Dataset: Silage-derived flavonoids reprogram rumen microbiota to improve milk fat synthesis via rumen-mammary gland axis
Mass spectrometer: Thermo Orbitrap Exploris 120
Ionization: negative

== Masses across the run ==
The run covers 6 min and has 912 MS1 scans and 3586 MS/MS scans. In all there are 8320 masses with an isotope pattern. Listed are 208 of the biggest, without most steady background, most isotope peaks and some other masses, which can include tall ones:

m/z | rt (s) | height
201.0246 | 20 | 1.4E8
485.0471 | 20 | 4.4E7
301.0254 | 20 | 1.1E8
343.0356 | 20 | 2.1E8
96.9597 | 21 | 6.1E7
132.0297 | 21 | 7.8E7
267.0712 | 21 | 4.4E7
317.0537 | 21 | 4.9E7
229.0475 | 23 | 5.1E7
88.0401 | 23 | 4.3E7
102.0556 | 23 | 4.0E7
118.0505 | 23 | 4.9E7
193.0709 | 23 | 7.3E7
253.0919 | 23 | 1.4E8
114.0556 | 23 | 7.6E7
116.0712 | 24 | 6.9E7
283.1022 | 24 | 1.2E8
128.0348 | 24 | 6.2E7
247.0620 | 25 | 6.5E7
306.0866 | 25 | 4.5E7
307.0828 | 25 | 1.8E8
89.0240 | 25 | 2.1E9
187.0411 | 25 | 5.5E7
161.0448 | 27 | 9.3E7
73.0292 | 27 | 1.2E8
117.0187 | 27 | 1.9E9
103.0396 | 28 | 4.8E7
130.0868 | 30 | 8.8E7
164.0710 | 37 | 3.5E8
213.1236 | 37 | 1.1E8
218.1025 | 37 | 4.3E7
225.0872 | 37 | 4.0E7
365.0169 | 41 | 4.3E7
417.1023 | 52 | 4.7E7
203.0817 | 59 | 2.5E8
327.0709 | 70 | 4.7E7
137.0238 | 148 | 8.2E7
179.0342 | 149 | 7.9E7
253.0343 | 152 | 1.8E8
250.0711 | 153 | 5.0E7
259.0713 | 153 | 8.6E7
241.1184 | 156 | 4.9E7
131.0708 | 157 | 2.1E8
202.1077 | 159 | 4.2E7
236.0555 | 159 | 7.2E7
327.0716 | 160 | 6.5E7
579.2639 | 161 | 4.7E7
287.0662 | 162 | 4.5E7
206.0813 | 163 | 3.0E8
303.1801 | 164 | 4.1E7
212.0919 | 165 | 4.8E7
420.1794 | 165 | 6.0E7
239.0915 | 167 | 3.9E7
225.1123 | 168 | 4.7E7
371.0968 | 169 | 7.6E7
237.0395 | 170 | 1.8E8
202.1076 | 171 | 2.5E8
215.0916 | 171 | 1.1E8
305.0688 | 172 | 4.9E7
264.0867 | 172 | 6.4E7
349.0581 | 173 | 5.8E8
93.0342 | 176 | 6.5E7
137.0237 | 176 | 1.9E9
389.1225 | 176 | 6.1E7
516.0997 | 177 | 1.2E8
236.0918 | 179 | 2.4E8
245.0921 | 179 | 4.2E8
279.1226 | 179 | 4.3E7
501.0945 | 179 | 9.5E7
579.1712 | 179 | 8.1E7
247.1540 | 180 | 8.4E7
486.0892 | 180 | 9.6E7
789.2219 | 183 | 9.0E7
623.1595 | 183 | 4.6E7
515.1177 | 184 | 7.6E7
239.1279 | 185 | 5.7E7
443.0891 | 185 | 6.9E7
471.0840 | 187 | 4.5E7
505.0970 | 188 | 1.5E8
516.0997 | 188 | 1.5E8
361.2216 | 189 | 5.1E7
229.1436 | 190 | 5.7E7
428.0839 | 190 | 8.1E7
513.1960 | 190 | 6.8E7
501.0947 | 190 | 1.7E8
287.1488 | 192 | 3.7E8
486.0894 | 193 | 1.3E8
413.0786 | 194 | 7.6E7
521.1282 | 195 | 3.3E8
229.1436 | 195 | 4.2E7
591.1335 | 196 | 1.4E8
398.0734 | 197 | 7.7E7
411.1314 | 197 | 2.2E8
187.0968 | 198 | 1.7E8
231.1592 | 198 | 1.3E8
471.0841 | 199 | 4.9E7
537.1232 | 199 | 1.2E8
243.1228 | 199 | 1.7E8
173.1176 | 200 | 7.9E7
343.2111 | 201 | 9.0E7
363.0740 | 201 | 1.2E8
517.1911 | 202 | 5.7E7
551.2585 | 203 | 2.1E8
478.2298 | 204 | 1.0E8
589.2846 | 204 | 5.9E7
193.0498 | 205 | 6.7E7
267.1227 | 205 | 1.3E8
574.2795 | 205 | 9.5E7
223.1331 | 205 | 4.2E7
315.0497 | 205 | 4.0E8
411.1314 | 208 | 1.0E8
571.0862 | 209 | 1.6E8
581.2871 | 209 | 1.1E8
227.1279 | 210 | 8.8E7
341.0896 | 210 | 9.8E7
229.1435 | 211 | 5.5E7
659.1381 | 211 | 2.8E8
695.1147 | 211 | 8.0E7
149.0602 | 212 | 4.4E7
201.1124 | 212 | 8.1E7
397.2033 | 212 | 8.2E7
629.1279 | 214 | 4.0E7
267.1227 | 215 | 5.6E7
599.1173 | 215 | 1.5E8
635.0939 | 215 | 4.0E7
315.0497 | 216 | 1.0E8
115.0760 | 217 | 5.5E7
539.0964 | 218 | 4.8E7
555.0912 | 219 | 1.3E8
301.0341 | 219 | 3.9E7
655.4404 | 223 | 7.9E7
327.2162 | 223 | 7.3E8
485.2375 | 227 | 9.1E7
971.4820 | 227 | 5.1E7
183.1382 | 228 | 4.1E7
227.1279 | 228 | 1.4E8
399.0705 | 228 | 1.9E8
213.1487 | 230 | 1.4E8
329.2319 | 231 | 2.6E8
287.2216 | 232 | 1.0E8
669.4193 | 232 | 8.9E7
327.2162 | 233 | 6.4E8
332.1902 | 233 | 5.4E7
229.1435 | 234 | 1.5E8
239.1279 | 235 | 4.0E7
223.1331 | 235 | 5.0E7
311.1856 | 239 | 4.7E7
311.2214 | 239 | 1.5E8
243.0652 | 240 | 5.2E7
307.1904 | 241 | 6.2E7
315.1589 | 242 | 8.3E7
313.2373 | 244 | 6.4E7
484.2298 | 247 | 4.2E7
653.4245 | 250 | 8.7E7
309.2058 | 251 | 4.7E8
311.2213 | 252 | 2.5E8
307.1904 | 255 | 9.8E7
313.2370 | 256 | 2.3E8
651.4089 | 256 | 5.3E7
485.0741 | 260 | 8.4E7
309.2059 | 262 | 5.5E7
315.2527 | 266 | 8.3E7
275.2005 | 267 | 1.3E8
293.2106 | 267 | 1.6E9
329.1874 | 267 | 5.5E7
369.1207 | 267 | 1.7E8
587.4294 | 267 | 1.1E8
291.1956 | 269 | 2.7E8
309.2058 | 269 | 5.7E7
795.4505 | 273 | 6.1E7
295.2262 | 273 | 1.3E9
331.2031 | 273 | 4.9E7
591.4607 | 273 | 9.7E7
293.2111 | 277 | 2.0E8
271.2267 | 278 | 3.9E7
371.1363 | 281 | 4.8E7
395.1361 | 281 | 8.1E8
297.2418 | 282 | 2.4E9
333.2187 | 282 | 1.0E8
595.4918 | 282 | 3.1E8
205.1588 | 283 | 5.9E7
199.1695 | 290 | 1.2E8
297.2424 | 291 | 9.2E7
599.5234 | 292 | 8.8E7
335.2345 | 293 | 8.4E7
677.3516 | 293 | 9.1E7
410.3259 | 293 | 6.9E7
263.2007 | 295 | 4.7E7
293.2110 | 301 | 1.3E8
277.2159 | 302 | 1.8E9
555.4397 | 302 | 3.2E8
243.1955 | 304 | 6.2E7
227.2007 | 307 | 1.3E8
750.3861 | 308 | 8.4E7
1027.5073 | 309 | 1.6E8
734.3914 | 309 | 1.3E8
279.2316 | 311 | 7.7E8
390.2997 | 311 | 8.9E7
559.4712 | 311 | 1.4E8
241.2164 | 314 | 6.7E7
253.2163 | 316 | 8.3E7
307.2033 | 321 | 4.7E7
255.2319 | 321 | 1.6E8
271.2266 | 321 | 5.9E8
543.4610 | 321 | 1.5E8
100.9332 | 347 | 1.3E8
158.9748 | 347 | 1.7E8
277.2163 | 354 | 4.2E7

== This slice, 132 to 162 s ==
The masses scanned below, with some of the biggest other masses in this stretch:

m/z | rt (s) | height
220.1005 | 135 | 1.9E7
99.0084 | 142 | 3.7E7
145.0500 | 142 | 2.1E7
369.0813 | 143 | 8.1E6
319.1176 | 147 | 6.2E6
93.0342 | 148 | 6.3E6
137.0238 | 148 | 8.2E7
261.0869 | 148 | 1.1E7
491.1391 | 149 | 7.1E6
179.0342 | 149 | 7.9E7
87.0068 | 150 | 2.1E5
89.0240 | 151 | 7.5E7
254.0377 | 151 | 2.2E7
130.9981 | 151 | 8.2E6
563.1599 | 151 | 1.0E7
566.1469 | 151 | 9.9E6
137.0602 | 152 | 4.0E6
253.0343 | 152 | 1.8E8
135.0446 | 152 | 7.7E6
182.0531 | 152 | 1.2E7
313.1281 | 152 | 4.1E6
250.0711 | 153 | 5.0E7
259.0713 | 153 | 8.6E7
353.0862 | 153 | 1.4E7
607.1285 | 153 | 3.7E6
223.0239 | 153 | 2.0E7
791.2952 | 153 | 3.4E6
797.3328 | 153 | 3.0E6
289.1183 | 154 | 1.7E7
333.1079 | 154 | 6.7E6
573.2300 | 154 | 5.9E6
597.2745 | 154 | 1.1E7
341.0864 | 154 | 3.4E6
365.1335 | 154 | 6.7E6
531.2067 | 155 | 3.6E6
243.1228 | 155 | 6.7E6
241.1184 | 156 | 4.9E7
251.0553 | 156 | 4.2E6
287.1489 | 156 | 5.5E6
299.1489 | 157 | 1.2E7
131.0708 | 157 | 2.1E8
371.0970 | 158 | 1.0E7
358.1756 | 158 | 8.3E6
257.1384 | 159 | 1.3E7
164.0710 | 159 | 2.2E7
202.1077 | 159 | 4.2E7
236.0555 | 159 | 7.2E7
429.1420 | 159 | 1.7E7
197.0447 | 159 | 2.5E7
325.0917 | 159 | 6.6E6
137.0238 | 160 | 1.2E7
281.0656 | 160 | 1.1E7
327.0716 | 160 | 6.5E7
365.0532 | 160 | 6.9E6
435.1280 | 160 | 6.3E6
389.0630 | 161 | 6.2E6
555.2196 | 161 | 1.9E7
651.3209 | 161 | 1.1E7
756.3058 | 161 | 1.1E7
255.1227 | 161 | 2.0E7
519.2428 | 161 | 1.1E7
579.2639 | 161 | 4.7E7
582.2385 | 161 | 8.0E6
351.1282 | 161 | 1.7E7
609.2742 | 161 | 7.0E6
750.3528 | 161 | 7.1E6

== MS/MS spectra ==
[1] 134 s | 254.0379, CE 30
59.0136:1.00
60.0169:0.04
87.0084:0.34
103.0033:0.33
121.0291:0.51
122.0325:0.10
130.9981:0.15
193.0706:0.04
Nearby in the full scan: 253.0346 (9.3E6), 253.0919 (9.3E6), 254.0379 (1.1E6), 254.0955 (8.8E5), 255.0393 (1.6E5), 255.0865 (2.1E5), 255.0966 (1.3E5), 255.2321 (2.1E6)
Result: [M-H]- of C11H10O7; best candidate, uncertain: Benzoyl meso-tartaric acid, O=C(OC(C(=O)O)C(O)C(=O)O)c1ccccc1. Class: Benzene and substituted derivatives. What was isolated is the M+1 isotope of that ion.

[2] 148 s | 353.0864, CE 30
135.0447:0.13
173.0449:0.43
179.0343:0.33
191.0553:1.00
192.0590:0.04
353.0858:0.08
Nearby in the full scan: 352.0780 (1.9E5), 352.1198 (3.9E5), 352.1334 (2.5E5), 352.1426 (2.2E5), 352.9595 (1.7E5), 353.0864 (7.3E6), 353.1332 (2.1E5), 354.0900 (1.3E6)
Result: Cryptochlorogenic acid, C16H18O9, [M-H]-, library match (level 2). SMILES C(=CC(=O)OC1C(O)CC(O)(C(=O)O)CC1O)c1ccc(O)c(O)c1. Belongs to Organic oxygen compounds > Organooxygen compounds.
Annotated peaks:
  135.0447 = C8H7O2- (piece *C=Cc1ccc(O)c(O)c1)
  173.0449 = C7H9O5- (piece *C1C(O)CC(O)(C(=O)O)CC1O)
  179.0343 = C9H7O4- caffeate
  191.0553 = C7H11O6- quinate
  353.0858 = C16H17O9- (precursor)

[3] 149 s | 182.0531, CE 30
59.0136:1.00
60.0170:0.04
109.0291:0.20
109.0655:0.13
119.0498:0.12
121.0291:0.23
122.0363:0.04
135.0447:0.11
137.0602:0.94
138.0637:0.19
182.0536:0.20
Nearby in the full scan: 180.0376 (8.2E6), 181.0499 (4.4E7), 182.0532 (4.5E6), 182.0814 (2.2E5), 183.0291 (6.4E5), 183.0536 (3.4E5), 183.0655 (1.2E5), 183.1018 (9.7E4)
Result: C9H9O4-; most likely C9H10O4 as [M-H]-. No structure assigned. What was isolated is the M+1 isotope of that ion.

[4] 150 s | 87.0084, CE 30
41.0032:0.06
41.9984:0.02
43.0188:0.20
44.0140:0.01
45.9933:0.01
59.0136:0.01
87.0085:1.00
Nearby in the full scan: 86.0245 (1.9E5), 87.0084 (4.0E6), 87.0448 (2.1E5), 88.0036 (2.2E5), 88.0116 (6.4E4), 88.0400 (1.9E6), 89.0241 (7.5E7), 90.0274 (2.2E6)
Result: The ion is C3H3O3-.
Annotated peaks:
  41.0032 = C2HO- (loss of CH2O2)
  43.0188 = C2H3O- (loss of CO2)
  59.0136 = C2H3O2- (loss of CO)
  87.0085 = C3H3O3- (precursor)

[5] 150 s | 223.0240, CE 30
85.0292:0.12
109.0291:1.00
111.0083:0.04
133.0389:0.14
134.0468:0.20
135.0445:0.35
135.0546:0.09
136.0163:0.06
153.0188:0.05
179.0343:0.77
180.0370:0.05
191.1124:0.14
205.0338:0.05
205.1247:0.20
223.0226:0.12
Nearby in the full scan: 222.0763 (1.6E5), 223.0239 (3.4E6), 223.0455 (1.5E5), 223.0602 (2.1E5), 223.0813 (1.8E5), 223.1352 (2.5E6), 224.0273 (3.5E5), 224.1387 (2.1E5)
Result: The ion is C10H7O6-.
Annotated peaks:
  109.0291 = C6H5O2- (loss of C4H2O4)
  111.0083 = C5H3O3- (loss of C5H4O3)
  135.0445 = C8H7O2- (loss of C2O4)
  153.0188 = C7H5O4- (loss of C3H2O2)
  179.0343 = C9H7O4- (loss of CO2)
  223.0226 = C10H7O6- (precursor)

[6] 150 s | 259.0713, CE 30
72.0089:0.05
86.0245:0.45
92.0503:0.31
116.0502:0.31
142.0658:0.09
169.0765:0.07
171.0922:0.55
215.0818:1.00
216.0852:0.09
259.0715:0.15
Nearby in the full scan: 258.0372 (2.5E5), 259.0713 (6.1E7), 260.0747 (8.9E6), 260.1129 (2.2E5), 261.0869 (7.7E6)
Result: [M-H]- of C13H12N2O4; best candidate, uncertain: O=C(O)C1Cc2c([nH]c3ccccc23)C(C(=O)O)N1. Class: Harmala alkaloids.
Annotated peaks:
  72.0089 = C2H2NO2- (loss of C11H9NO2)
  86.0245 = C3H4NO2- (loss of C10H7NO2)
  92.0503 = C6H6N- (loss of C7H5NO4)
  116.0502 = C8H6N- (loss of C5H5NO4)
  142.0658 = C10H8N- (loss of C3H3NO4)
  169.0765 = C11H9N2- (loss of C2H2O4)
  171.0922 = C11H11N2- (loss of C2O4)
  215.0818 = C12H11N2O2- (loss of CO2)
  259.0715 = C13H11N2O4- (precursor)
Candidates for C13H12N2O4 [M-H]-, with the chance of each:
  O=C(O)C1Cc2c([nH]c3ccccc23)C(C(=O)O)N1 (0.64)
  not listed (0.36)

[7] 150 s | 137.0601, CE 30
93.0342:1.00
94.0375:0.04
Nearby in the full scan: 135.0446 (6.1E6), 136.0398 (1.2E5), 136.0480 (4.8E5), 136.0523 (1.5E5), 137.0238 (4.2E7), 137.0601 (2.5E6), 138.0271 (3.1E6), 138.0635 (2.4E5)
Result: C8H9O2-; most likely C8H10O2 as [M-H]-. No structure assigned. The spectrum may be mixed.
Annotated peaks:
  93.0342 = C6H5O- (loss of C2H4O)

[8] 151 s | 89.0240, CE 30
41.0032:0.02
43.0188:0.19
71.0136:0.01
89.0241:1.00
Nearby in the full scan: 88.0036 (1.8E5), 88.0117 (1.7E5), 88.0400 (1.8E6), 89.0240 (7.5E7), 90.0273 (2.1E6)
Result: The ion is C3H5O3-.
Annotated peaks:
  41.0032 = C2HO- (loss of CH4O2)
  43.0188 = C2H3O- (loss of CH2O2)
  71.0136 = C3H3O2- (loss of H2O)
  89.0241 = C3H5O3- (precursor)

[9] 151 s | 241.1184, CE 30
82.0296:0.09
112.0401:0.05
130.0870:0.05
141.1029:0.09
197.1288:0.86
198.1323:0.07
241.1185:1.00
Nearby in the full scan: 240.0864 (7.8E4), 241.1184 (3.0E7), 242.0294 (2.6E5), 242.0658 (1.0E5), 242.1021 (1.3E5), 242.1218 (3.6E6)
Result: The ion is C11H17N2O4-. Class: Carboxylic acids and derivatives.
Annotated peaks:
  82.0296 = C4H4NO- (loss of C7H13NO3)
  112.0401 = C5H6NO2- (loss of C6H11NO2)
  130.0870 = C6H12NO2- (loss of C5H5NO2)
  141.1029 = C7H13N2O- (loss of C4H4O3)
  197.1288 = C10H17N2O2- (loss of CO2)
  241.1185 = C11H17N2O4- (precursor)

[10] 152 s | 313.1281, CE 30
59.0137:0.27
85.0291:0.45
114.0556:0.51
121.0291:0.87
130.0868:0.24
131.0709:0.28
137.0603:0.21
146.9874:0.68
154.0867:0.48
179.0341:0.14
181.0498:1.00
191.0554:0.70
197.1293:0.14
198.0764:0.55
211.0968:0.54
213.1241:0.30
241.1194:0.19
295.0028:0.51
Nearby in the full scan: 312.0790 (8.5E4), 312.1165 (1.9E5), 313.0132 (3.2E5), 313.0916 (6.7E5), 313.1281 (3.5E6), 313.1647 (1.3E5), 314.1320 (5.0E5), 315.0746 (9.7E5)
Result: Candidate ion formulas, none certain: C15H21O7- 0.62. The first would be C15H22O7 as [M-H]-. If C15H21O7-: assigned ions: 211.0968 C11H15O4-, 191.0554 C7H11O6-, 181.0498 C9H9O4-, 179.0341 C9H7O4-, 137.0603 C8H9O2-, 131.0709 C6H11O3-, 121.0291 C7H5O2-, 85.0291 C4H5O2-, 59.0137 C2H3O2-.

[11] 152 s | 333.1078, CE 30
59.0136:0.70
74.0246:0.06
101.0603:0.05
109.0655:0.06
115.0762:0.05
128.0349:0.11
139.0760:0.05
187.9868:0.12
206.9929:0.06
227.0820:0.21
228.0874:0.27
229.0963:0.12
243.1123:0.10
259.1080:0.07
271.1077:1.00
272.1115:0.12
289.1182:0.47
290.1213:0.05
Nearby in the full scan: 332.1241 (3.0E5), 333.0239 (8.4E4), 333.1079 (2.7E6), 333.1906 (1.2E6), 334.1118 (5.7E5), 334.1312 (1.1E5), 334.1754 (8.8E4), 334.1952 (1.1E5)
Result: [M-H]- of C16H18N2O6; a weak lead is O=C(O)CCC(NC(Cc1c[nH]c2ccccc12)C(=O)O)C(=O)O or something close to it.
Annotated peaks:
  59.0136 = C2H3O2-
  74.0246 = C2H4NO2-
  101.0603 = C5H9O2-
  109.0655 = C7H9O-
  115.0762 = C6H11O2-
  128.0349 = C5H6NO3-
  139.0760 = C8H11O2- (loss of C8H6N2O4)
  227.0820 = C13H11N2O2- (loss of C3H6O4)
  228.0874 = C10H14NO5- (loss of C6H3NO)
  243.1123 = C14H15N2O2- (loss of C2H2O4)
  259.1080 = C14H15N2O3- (loss of C2H2O3)
  271.1077 = C15H15N2O3- (loss of CH2O3)
  289.1182 = C15H17N2O4- (loss of CO2)
Candidates for C16H18N2O6 [M-H]-, with the chance of each:
  O=C(O)CCC(NC(Cc1c[nH]c2ccccc12)C(=O)O)C(=O)O (0.33)
  not listed (0.67)

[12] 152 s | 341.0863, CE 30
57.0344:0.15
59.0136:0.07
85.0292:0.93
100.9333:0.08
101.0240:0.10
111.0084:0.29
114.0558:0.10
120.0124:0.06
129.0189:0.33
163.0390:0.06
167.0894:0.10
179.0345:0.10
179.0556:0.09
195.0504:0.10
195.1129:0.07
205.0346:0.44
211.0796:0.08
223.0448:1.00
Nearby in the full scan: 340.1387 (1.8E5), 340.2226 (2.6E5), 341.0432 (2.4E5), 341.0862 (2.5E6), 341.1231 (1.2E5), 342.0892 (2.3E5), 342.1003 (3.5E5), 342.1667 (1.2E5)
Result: The ion is C15H17O9-.
Annotated peaks:
  57.0344 = C3H5O-
  59.0136 = C2H3O2-
  85.0292 = C4H5O2-
  101.0240 = C4H5O3-
  111.0084 = C5H3O3-
  129.0189 = C5H5O4-
  163.0390 = C9H7O3- (loss of C6H10O6)
  179.0345 = C9H7O4- (loss of C6H10O5)
  179.0556 = C6H11O6- (loss of C9H6O3)
  195.0504 = C6H11O7- (loss of C9H6O2)
  205.0346 = C7H9O7- (loss of C8H8O2)
  223.0448 = C7H11O8- (loss of C8H6O)

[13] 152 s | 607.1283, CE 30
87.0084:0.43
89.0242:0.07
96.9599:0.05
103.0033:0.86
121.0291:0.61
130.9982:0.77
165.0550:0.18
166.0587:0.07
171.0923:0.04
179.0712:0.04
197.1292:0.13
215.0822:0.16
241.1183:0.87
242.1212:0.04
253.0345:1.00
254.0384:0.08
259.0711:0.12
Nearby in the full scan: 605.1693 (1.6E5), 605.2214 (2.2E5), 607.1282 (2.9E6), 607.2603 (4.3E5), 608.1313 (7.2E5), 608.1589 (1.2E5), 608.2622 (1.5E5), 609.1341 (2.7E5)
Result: By mass alone: 103.0033 C3H3O4-, 89.0242 C3H5O3-, 87.0084 C3H3O3-.

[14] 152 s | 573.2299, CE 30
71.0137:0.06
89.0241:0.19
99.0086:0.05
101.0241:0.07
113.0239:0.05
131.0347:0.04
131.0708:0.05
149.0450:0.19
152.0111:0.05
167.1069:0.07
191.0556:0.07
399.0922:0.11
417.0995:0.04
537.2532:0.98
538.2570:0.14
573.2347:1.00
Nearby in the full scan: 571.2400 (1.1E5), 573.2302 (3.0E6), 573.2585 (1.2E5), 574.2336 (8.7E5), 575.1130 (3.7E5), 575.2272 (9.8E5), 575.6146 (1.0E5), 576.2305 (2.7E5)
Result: Candidate ion formulas, none certain: C24H42ClO13- 0.42. Precursor loses HCl to 537.2532. By mass alone: 149.0450 C5H9O5-, 101.0241 C4H5O3-, 99.0086 C4H3O3-, 89.0241 C3H5O3-, 71.0137 C3H3O2-. Commonly read as 89.0241 (lactate), though other structures fit.

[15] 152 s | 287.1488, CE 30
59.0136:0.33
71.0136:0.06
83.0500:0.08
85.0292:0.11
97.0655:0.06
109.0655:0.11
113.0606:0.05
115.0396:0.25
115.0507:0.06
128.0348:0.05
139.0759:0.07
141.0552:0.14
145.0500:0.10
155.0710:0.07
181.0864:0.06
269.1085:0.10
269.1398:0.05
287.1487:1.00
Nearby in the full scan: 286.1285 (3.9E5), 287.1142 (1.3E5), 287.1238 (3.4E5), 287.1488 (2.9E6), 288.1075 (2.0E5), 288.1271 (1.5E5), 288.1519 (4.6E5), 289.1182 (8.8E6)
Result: The ion is C14H23O6-.
Annotated peaks:
  59.0136 = C2H3O2-
  71.0136 = C3H3O2-
  83.0500 = C5H7O-
  85.0292 = C4H5O2-
  97.0655 = C6H9O- (loss of C8H14O5)
  109.0655 = C7H9O- (loss of C7H14O5)
  113.0606 = C6H9O2- (loss of C8H14O4)
  115.0396 = C5H7O3- (loss of C9H16O3)
  139.0759 = C8H11O2- (loss of C6H12O4)
  141.0552 = C7H9O3- (loss of C7H14O3)
  145.0500 = C6H9O4- (loss of C8H14O2)
  155.0710 = C8H11O3- (loss of C6H12O3)
  181.0864 = C10H13O3- (loss of C4H10O3)
  287.1487 = C14H23O6- (precursor)

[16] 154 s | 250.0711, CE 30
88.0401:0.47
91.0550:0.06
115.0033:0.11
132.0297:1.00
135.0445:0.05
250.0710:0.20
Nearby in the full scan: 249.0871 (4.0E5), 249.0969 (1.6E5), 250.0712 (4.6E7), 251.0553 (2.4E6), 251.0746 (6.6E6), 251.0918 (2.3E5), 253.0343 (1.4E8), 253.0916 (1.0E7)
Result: Likely Phenylacetylaspartic acid, O=C(O)CC(NC(=O)Cc1ccccc1)C(=O)O (C12H13NO5, [M-H]-). Class: Carboxylic acids and derivatives.
Annotated peaks:
  88.0401 = C3H6NO2- (loss of C9H6O3)
  91.0550 = C7H7- (piece *Cc1ccccc1)
  115.0033 = C4H3O4- (piece *C(CC(=O)O)C(=O)O)
  132.0297 = C4H6NO4- (piece *NC(CC(=O)O)C(=O)O)
  135.0445 = C8H7O2- (loss of C4H5NO3)
  250.0710 = C12H12NO5- (precursor)
Candidates for C12H13NO5 [M-H]-, with the chance of each:
  Phenylacetylaspartic acid, O=C(O)CC(NC(=O)Cc1ccccc1)C(=O)O (0.85)
  not listed (0.15)

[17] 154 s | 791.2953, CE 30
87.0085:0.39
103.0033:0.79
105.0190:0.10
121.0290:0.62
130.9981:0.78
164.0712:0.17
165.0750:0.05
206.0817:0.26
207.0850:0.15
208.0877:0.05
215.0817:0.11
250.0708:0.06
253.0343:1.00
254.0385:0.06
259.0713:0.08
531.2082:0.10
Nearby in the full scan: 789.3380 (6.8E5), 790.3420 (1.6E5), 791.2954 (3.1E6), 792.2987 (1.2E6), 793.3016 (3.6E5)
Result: By mass alone: 105.0190 C3H5O4-, 103.0033 C3H3O4-, 87.0085 C3H3O3-.

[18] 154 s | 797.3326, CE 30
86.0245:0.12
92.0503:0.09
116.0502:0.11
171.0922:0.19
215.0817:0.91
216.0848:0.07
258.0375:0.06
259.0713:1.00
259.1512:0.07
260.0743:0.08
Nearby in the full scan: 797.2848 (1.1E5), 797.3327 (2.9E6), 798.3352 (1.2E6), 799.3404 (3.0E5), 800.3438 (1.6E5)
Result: By mass alone: 171.0922 C11H11N2-, 116.0502 C8H6N-, 92.0503 C6H6N-, 86.0245 C3H4NO2-.

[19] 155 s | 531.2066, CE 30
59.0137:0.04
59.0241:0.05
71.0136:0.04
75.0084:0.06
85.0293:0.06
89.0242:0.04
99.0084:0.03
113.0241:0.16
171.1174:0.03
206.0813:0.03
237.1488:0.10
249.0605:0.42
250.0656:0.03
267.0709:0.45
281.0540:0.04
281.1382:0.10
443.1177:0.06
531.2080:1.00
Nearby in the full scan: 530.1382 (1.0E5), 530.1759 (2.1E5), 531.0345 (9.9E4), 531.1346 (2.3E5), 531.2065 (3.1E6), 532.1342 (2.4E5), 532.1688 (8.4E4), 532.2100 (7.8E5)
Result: The ion is C24H35O13-.
Annotated peaks:
  59.0137 = C2H3O2-
  71.0136 = C3H3O2-
  75.0084 = C2H3O3-
  85.0293 = C4H5O2-
  89.0242 = C3H5O3-
  99.0084 = C4H3O3-
  113.0241 = C5H5O3-
  171.1174 = C13H15-
  237.1488 = C14H21O3-
  249.0605 = C9H13O8-
  267.0709 = C9H15O9-
  281.1382 = C15H21O5-
  443.1177 = C19H23O12- (loss of C5H12O)
  531.2080 = C24H35O13- (precursor)

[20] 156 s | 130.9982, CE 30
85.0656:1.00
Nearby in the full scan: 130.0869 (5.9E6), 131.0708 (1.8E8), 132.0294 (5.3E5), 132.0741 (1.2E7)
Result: C4H3O5-; most likely C4H4O5 as [M-H]-. No structure assigned. The spectrum may be mixed.

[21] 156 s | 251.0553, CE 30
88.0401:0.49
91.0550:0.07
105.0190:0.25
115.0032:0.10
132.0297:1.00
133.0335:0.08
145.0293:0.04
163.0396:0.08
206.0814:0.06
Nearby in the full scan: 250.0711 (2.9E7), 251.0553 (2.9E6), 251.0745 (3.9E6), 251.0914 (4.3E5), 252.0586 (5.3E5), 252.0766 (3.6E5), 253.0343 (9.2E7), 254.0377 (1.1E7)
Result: Ion formula probably C12H11O6-. Another ion of the same compound would help confirm this. Much of the strong signal is not assigned to this ion. The spectrum may be mixed.

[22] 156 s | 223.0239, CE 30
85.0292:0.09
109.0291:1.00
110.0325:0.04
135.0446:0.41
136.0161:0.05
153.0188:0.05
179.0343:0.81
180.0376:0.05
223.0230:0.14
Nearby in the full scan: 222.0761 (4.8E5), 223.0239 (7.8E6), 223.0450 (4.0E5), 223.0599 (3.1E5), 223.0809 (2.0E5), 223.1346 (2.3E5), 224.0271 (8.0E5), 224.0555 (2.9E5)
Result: Level 3: related to the [M-H]- ion of 3-[(1-Carboxyvinyl)oxy]benzoic acid, C=C(Oc1cccc(C(=O)O)c1)C(=O)O, with +O (+15.9949 Da). 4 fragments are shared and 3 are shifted. Formula C10H8O6, [M-H]-. The formula is firmer than the structure.
Annotated peaks:
  109.0291 = C6H5O2- (loss of C4H2O4)
  135.0446 = C8H7O2- (loss of C2O4)
  153.0188 = C7H5O4- (loss of C3H2O2)
  179.0343 = C9H7O4- (loss of CO2)
  223.0230 = C10H7O6- (precursor)

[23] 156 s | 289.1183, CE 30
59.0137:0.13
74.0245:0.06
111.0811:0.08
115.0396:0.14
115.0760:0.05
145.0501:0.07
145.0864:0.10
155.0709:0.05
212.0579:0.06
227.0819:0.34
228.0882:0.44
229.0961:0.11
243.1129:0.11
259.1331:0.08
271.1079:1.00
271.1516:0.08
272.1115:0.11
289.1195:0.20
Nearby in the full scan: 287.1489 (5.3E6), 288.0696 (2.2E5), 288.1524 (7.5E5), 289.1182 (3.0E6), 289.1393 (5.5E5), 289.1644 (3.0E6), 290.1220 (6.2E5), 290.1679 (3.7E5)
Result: The ion is C15H17N2O4-.
Annotated peaks:
  59.0137 = C2H3O2-
  74.0245 = C2H4NO2-
  111.0811 = C7H11O- (loss of C8H6N2O3)
  115.0396 = C5H7O3- (loss of C10H10N2O)
  115.0760 = C6H11O2- (loss of C9H6N2O2)
  145.0501 = C6H9O4- (loss of C9H8N2)
  145.0864 = C7H13O3- (loss of C8H4N2O)
  155.0709 = C8H11O3- (loss of C7H6N2O)
  227.0819 = C13H11N2O2- (loss of C2H6O2)
  243.1129 = C14H15N2O2- (loss of CH2O2)
  271.1079 = C15H15N2O3- (loss of H2O)
  289.1195 = C15H17N2O4- (precursor)

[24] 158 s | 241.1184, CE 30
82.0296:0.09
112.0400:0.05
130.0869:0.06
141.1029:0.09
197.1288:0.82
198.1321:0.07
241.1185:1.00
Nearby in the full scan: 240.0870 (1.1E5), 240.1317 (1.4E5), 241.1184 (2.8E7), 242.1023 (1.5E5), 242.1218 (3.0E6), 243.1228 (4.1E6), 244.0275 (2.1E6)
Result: C11H17N2O4-; most likely C11H18N2O4 as [M-H]-. No structure assigned. Class: Carboxylic acids and derivatives.
Annotated peaks:
  82.0296 = C4H4NO- (loss of C7H13NO3)
  112.0400 = C5H6NO2- (loss of C6H11NO2)
  130.0869 = C6H12NO2- (loss of C5H5NO2)
  141.1029 = C7H13N2O- (loss of C4H4O3)
  197.1288 = C10H17N2O2- (loss of CO2)
  241.1185 = C11H17N2O4- (precursor)
Candidates for C11H18N2O4 [M-H]-, with the chance of each:
  Pyroglutamylleucine, CC(C)CC(NC(=O)C1CCC(=O)N1)C(=O)O (0.41)
  PyroglutamylIsoleucine, CCC(C)C(NC(=O)C1CCC(=O)N1)C(=O)O (0.28)
  2-[(5-oxopyrrolidine-2-carbonyl)amino]hexanoic acid, CCCCC(NC(=O)C1CCC(=O)N1)C(=O)O (0.05)
  not listed (0.26)

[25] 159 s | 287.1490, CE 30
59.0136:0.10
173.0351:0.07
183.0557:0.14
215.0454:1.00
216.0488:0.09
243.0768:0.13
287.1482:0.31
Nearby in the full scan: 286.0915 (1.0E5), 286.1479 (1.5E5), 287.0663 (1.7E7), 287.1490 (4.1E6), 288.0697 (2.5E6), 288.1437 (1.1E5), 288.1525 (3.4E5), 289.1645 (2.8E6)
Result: The ion is C14H23O6-. A better scan would help confirm this. The spectrum may be mixed.

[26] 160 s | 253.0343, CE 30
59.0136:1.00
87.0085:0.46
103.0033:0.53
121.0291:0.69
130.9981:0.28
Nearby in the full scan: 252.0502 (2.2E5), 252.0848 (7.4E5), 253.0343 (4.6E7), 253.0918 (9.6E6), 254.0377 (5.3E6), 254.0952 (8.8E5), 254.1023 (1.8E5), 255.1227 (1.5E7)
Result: The ion is C11H9O7-. Class: Benzene and substituted derivatives.
Annotated peaks:
  59.0136 = C2H3O2- (loss of C9H6O5)
  87.0085 = C3H3O3- (loss of C8H6O4)
  103.0033 = C3H3O4- (loss of C8H6O3)
  121.0291 = C7H5O2- (loss of C4H4O5)
  130.9981 = C4H3O5- (loss of C7H6O2)

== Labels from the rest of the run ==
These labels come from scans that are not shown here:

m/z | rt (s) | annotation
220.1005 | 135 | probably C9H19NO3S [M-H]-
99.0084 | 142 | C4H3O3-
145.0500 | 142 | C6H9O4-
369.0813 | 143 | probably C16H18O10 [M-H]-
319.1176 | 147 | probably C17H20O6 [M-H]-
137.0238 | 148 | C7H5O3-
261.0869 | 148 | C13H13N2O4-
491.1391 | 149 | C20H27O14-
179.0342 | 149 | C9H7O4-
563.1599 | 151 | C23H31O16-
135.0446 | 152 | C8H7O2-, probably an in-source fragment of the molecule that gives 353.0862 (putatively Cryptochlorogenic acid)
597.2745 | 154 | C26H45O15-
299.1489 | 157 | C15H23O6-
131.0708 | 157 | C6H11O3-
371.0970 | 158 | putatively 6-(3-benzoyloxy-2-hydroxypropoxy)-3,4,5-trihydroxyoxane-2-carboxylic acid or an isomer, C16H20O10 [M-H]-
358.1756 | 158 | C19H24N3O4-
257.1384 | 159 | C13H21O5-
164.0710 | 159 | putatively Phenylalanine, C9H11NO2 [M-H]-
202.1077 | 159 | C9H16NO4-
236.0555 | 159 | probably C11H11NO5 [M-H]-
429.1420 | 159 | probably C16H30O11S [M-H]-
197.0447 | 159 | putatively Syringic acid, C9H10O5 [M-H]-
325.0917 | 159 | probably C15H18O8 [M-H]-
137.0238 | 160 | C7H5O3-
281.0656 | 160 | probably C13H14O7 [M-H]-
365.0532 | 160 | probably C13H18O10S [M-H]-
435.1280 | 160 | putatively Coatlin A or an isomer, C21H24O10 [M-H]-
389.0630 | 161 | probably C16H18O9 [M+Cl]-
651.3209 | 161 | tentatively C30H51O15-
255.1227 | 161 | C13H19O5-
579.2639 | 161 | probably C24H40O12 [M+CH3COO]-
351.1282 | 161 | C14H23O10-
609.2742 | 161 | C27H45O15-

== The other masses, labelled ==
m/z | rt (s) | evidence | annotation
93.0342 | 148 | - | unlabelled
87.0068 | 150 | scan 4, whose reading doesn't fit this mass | unlabelled
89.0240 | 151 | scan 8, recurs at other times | C3H5O3- (perhaps background, or a peak's tail)
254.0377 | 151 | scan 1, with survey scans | probably an isotope peak of 253.0343
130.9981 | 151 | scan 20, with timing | C4H3O5-, probably an in-source fragment of the molecule that gives 253.0343 (C11H9O7-)
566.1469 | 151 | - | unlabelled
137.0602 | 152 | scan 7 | probably C8H10O2 [M-H]- (the spectrum may be mixed)
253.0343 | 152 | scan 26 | C11H9O7-
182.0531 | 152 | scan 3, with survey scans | probably an isotope peak of 181.0498
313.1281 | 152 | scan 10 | unlabelled
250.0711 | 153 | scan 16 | likely Phenylacetylaspartic acid, C12H13NO5 [M-H]-
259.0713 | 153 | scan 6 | tentatively O=C(O)C1Cc2c([nH]c3ccccc23)C(C(=O)O)N1, C13H12N2O4 [M-H]-
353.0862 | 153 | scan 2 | putatively Cryptochlorogenic acid, C16H18O9 [M-H]-
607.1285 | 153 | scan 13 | unlabelled
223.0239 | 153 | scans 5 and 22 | probably C10H8O6 [M-H]-
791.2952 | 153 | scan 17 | unlabelled
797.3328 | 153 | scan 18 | unlabelled
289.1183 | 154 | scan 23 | C15H17N2O4-
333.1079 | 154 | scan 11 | tentatively O=C(O)CCC(NC(Cc1c[nH]c2ccccc12)C(=O)O)C(=O)O or an isomer, C16H18N2O6 [M-H]-
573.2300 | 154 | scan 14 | unlabelled
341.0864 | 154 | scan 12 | C15H17O9-
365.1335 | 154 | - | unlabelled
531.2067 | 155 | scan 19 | C24H35O13-
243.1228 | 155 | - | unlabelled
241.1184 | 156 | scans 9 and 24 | probably C11H18N2O4 [M-H]-
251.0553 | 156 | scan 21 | tentatively C12H11O6- (the spectrum may be mixed)
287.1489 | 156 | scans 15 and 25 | C14H23O6-
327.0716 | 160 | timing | probably [M+HCOO]- of the molecule that gives 281.0656 (C13H14O7)
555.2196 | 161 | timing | probably [M+Cl]- of the molecule that gives 579.2639 (C24H40O12)
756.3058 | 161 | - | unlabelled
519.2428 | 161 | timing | probably [M-H]- of the molecule that gives 579.2639 (C24H40O12)
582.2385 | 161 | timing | probably [M+NO3]- of the molecule that gives 579.2639 (C24H40O12)
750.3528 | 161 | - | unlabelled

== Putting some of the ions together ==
- At 153 s, 2 masses probably come from one molecule, putatively Cryptochlorogenic acid (C16H18O9): 353.0862 [M-H]- and 135.0446 fragment.
- At 160 s, 2 masses probably come from one molecule, C13H14O7: 281.0656 [M-H]- and 327.0716 [M+HCOO]-.
- At 161 s, 4 masses probably come from one molecule, C24H40O12: 579.2639 [M+CH3COO]-, 519.2428 [M-H]-, 555.2196 [M+Cl]- and 582.2385 [M+NO3]-.